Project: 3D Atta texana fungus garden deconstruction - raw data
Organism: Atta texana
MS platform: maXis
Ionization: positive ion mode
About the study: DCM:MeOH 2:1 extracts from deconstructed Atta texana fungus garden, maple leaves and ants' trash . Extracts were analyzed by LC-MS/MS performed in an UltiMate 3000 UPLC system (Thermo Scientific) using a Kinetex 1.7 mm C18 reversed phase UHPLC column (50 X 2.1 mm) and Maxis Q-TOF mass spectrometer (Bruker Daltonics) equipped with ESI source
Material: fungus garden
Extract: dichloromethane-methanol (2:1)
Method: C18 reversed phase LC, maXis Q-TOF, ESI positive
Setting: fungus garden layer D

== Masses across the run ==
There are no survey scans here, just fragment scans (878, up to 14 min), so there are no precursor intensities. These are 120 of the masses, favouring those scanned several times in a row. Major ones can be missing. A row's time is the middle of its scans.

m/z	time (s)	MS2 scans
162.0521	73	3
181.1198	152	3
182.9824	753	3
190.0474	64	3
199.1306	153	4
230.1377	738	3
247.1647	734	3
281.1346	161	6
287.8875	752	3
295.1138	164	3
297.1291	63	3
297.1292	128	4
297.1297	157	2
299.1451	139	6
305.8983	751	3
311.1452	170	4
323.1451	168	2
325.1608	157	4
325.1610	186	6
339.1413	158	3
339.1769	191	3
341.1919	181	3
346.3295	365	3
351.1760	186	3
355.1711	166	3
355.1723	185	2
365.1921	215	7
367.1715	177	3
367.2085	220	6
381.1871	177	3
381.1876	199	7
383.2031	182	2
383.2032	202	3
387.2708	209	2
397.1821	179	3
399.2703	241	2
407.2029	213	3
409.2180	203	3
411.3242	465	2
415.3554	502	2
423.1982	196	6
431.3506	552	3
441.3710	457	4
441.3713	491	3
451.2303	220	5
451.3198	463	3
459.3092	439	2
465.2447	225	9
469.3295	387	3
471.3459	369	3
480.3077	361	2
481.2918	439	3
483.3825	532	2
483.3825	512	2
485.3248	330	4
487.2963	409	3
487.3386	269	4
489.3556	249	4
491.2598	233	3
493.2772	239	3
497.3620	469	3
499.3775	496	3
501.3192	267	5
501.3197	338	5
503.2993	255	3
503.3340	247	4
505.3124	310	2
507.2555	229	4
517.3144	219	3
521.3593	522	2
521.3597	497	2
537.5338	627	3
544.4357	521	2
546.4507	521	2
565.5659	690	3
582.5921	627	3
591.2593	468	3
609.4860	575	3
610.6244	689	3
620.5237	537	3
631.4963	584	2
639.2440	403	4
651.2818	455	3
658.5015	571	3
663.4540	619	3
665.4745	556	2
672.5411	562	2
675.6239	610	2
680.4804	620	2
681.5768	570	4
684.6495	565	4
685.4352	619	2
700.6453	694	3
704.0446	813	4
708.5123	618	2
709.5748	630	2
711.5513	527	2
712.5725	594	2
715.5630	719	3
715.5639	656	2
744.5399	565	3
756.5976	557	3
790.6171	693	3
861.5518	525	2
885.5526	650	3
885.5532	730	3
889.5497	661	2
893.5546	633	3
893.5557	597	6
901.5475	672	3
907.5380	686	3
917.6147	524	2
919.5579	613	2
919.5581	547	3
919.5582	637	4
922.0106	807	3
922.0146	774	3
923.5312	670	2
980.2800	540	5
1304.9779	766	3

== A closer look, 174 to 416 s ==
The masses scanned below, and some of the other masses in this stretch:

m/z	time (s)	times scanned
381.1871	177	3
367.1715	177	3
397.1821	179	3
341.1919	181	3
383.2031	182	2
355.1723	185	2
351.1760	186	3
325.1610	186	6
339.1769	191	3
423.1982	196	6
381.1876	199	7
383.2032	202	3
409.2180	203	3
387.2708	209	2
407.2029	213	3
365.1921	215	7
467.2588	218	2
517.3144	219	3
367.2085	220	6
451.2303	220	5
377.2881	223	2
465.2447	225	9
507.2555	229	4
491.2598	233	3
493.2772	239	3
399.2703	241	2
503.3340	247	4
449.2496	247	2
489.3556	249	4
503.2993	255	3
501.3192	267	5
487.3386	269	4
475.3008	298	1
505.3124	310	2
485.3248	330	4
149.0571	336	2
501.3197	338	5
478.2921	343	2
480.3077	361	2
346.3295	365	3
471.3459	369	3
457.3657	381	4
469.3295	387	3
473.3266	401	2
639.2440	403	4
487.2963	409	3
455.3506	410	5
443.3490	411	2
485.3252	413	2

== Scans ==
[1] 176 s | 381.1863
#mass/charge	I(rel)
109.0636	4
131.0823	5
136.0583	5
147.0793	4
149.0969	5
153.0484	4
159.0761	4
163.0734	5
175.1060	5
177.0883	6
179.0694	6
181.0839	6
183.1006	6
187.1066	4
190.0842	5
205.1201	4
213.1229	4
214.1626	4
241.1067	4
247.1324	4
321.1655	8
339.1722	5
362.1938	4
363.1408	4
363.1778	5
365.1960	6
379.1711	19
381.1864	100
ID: Tentative composition C18H30NaO7+. This scan alone may not settle the call.

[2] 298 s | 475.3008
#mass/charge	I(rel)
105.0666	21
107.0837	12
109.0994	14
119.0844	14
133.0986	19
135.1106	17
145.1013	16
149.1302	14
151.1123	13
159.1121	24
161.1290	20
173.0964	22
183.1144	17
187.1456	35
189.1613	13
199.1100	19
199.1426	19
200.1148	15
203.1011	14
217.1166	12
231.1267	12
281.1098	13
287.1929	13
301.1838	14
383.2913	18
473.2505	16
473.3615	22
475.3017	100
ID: Tentative composition C26H44NaO6+. This scan alone may not settle the call. Estimated probability 0.84.
Annotated peaks: 145.1013: C11H13+; 151.1123: C10H15O+; 173.0964: C12H13O+; 199.1100: C12H16NaO+; 383.2913: C24H40NaO2+; 475.3017: precursor

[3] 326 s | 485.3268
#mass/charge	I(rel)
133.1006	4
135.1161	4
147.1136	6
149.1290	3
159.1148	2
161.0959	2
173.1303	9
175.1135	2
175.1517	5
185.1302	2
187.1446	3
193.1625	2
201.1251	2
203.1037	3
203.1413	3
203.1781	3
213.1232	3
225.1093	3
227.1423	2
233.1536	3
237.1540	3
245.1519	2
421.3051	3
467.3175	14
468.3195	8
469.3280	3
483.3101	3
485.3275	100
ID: Tentative composition C30H45O5+.

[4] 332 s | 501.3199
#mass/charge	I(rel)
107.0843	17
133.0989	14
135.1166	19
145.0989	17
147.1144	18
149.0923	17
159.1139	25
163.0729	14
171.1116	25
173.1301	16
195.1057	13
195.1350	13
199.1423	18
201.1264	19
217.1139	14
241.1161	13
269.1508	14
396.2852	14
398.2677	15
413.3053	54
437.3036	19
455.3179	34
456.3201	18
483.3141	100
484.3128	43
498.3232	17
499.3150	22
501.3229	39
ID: Ion formula C30H45O6+; adduct and structure open.

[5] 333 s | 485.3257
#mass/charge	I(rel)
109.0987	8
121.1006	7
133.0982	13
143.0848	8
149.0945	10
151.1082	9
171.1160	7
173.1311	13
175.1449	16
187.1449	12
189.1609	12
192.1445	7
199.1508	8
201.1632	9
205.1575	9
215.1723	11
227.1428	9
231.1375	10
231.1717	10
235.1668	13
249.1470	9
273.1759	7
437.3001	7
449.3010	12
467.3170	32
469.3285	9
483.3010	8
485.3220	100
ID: Mass differences fit H2O to 467.3170. Small ions: 171.1160 C13H15+, 143.0848 C11H11+, 121.1006 C9H13+.

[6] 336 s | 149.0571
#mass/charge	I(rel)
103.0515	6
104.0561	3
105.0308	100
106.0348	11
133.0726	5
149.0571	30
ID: Likely formula C7H10O2 ([M+Na]+, ion C7H10NaO2+). Estimated probability 0.72.
Annotated peaks: 105.0308: C5H6NaO+; 149.0571: precursor

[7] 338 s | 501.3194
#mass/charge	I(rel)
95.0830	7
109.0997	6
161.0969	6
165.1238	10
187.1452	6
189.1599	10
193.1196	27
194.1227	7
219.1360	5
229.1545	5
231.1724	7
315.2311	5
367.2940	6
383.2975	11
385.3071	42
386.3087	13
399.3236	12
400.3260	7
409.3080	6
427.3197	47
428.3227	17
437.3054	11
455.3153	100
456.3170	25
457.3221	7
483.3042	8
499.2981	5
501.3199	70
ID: Tentative composition C30H45O6+. This scan alone may not settle the call. Estimated probability 0.88.
Annotated peaks: 161.0969: C11H13O+; 315.2311: C21H31O2+; 399.3236: C27H43O2+; 409.3080: C28H41O2+; 427.3197: C28H43O3+; 437.3054: C29H41O3+; 455.3153: C29H43O4+; 501.3199: precursor

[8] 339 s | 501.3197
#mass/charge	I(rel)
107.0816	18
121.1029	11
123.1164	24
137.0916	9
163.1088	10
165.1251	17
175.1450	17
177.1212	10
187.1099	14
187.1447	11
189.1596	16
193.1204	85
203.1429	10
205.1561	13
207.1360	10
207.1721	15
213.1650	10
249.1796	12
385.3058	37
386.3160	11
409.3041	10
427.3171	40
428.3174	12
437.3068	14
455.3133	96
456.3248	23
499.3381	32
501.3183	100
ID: Tentative composition C30H45O6+. This scan alone may not settle the call.

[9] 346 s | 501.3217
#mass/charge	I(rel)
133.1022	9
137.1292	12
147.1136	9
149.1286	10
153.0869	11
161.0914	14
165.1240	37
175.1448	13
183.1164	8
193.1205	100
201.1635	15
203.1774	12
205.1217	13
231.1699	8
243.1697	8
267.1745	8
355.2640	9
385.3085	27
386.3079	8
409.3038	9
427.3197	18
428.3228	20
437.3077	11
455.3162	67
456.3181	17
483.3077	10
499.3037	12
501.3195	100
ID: Tentative composition C30H45O6+.

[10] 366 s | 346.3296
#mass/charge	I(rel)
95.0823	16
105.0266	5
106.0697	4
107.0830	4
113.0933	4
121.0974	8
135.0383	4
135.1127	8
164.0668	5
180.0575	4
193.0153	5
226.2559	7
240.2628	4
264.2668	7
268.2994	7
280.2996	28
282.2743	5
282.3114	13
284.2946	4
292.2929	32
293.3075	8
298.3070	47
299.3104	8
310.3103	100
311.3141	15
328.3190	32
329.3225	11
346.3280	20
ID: Ion formula C20H44NO3+; adduct and structure open. This scan alone may not settle the call. Estimated probability 0.96.
Annotated peaks: 268.2994: C18H38N+; 280.2996: C19H38N+; 284.2946: C18H38NO+; 310.3103: C20H40NO+; 328.3190: C20H42NO2+; 346.3280: precursor

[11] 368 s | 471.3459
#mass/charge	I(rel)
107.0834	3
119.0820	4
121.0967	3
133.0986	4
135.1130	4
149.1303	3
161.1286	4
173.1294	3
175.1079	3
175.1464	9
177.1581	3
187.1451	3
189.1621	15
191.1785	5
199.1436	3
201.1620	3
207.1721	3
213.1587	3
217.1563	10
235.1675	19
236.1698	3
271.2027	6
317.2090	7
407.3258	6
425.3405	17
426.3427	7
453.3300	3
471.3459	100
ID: Ion formula C30H47O4+; adduct and structure open. This scan alone may not settle the call.

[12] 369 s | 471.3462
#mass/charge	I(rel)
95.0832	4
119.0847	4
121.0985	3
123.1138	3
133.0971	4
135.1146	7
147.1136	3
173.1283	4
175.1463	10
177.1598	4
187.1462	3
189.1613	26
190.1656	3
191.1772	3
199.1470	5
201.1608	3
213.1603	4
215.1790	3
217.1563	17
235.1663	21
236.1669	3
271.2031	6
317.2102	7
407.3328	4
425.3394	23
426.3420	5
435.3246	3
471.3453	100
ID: Ion formula C30H47O4+; adduct and structure open. This scan alone may not settle the call.

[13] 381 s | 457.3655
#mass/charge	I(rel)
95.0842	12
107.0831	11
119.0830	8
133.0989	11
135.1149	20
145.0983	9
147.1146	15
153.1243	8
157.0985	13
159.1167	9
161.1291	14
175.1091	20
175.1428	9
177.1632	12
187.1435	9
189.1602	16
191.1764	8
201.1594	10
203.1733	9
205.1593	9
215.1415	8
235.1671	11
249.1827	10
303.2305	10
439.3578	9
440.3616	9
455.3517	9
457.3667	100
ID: Tentative composition C30H49O3+.

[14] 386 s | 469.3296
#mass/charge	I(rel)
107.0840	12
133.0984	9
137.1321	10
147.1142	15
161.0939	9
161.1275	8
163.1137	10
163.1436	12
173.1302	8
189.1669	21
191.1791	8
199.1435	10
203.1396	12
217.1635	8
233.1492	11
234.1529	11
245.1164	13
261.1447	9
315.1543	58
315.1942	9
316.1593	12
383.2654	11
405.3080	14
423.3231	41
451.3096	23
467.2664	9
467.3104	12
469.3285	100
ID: Tentative composition C30H45O4+. Much of the strong signal is not assigned to this ion.

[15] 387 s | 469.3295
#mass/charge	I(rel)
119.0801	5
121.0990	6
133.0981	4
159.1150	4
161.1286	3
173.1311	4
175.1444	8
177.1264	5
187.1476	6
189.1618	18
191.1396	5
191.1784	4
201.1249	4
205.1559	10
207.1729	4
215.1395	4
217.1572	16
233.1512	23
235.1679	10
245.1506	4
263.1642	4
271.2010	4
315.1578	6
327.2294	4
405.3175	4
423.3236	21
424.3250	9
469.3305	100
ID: Ion formula C30H45O4+; adduct and structure open. This scan alone may not settle the call.

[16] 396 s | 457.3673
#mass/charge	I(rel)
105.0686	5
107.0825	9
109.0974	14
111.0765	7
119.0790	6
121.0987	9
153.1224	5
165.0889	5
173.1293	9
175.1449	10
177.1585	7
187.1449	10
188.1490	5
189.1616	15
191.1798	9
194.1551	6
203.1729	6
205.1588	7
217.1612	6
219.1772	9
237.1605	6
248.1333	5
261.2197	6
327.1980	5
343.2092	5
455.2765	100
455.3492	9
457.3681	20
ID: Ion formula C30H49O3+; adduct and structure open. Much of the strong signal is not assigned to this ion.

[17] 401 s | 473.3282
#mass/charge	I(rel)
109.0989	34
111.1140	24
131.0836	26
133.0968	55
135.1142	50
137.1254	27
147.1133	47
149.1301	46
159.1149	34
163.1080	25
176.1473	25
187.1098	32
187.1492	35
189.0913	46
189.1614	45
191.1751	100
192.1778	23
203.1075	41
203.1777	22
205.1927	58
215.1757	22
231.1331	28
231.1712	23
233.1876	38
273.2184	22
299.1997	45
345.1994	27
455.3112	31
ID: Ion formula C29H45O5+; adduct and structure open. This scan alone may not settle the call. Much of the strong signal is not assigned to this ion.

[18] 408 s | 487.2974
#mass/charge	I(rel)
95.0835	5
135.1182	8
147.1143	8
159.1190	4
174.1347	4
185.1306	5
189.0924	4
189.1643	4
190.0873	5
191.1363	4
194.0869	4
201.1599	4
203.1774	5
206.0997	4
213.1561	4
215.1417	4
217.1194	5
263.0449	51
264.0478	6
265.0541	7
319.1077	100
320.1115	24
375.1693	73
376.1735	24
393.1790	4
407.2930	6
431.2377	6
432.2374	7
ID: Ion formula C29H44O4P+; adduct and structure open. This scan alone may not settle the call.

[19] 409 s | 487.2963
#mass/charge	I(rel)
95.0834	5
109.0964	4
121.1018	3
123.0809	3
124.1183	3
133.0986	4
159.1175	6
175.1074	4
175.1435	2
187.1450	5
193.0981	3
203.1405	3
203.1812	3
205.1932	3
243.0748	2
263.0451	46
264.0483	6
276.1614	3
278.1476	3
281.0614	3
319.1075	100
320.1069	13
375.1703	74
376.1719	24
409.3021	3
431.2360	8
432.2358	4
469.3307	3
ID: Likely formula C29H43O4P ([M+H]+, ion C29H44O4P+). This scan alone may not settle the call. Estimated probability 0.77.
Possible structures for C29H43O4P [M+H]+ (probability): CC(C)(C)c1cc2c(c(C(C)(C)C)c1)OP(=O)(O)Oc1c(cc(C(C)(C)C)cc1C(C)(C)C)C2, p=0.16; not listed, p=0.84
Annotated peaks: 159.1175: C12H15+; 319.1075: C17H20O4P+; 375.1703: C21H28O4P+; 431.2360: C25H36O4P+

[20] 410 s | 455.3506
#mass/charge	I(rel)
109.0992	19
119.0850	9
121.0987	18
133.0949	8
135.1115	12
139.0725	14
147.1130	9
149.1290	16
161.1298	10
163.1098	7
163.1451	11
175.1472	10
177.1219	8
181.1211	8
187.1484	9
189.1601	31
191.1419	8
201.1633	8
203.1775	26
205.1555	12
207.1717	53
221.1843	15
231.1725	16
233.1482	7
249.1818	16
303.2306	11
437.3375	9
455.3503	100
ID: Ion formula C30H47O3+; adduct and structure open. This scan alone may not settle the call. Much of the strong signal is not assigned to this ion.

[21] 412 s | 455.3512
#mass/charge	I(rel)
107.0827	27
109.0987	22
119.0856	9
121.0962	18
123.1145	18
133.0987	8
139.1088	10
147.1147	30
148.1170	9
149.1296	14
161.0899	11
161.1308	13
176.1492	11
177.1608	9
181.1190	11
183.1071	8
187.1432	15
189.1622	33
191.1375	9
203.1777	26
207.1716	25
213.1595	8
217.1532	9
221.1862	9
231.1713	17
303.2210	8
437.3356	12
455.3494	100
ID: Ion formula C30H47O3+; adduct and structure open. Much of the strong signal is not assigned to this ion.

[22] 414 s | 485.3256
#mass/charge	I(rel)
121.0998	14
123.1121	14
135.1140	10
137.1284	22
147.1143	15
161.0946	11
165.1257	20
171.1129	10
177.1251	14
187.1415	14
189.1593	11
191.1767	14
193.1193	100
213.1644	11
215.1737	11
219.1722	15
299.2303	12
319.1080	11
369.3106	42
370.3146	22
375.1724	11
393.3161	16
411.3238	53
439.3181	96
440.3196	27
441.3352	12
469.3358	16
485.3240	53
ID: Ion formula C30H45O5+; adduct and structure open. This scan alone may not settle the call. Much of the strong signal is not assigned to this ion.

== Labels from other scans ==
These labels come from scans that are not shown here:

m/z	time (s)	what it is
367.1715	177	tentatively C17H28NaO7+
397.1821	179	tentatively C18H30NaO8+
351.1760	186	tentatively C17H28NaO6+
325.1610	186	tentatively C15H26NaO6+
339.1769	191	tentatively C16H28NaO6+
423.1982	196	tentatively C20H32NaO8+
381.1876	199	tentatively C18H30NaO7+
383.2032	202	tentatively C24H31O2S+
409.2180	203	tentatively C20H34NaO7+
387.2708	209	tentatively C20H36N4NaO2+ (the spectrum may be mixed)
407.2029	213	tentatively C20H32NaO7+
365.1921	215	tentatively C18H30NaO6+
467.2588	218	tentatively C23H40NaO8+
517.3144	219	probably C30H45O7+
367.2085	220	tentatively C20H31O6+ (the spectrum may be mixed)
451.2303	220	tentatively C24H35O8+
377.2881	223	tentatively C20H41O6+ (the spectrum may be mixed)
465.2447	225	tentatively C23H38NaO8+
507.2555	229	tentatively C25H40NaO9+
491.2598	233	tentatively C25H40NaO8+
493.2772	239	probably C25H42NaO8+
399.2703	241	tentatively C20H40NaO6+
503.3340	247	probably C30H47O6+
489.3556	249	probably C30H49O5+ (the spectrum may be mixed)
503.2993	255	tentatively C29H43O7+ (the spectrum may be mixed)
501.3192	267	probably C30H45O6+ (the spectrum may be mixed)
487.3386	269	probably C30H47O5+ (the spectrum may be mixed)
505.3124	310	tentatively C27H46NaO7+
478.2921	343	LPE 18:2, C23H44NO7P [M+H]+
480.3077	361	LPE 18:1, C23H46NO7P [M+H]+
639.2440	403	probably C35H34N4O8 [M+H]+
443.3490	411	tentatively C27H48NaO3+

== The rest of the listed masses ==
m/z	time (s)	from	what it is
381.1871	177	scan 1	tentatively C18H30NaO7+
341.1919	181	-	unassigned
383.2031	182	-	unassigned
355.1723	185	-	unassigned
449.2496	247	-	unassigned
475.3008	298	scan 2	tentatively C26H44NaO6+
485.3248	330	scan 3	tentatively C30H45O5+
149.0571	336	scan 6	probably C7H10O2 [M+Na]+
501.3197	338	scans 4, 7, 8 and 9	probably C30H45O6+
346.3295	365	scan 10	probably C20H44NO3+
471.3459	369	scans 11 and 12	probably C30H47O4+
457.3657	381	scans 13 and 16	tentatively C30H49O3+
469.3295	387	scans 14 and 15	tentatively C30H45O4+ (the spectrum may be mixed)
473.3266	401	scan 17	probably C29H45O5+ (the spectrum may be mixed)
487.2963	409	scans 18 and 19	probably C29H43O4P [M+H]+
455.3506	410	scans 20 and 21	probably C30H47O3+ (the spectrum may be mixed)
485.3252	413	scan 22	probably C30H45O5+ (the spectrum may be mixed)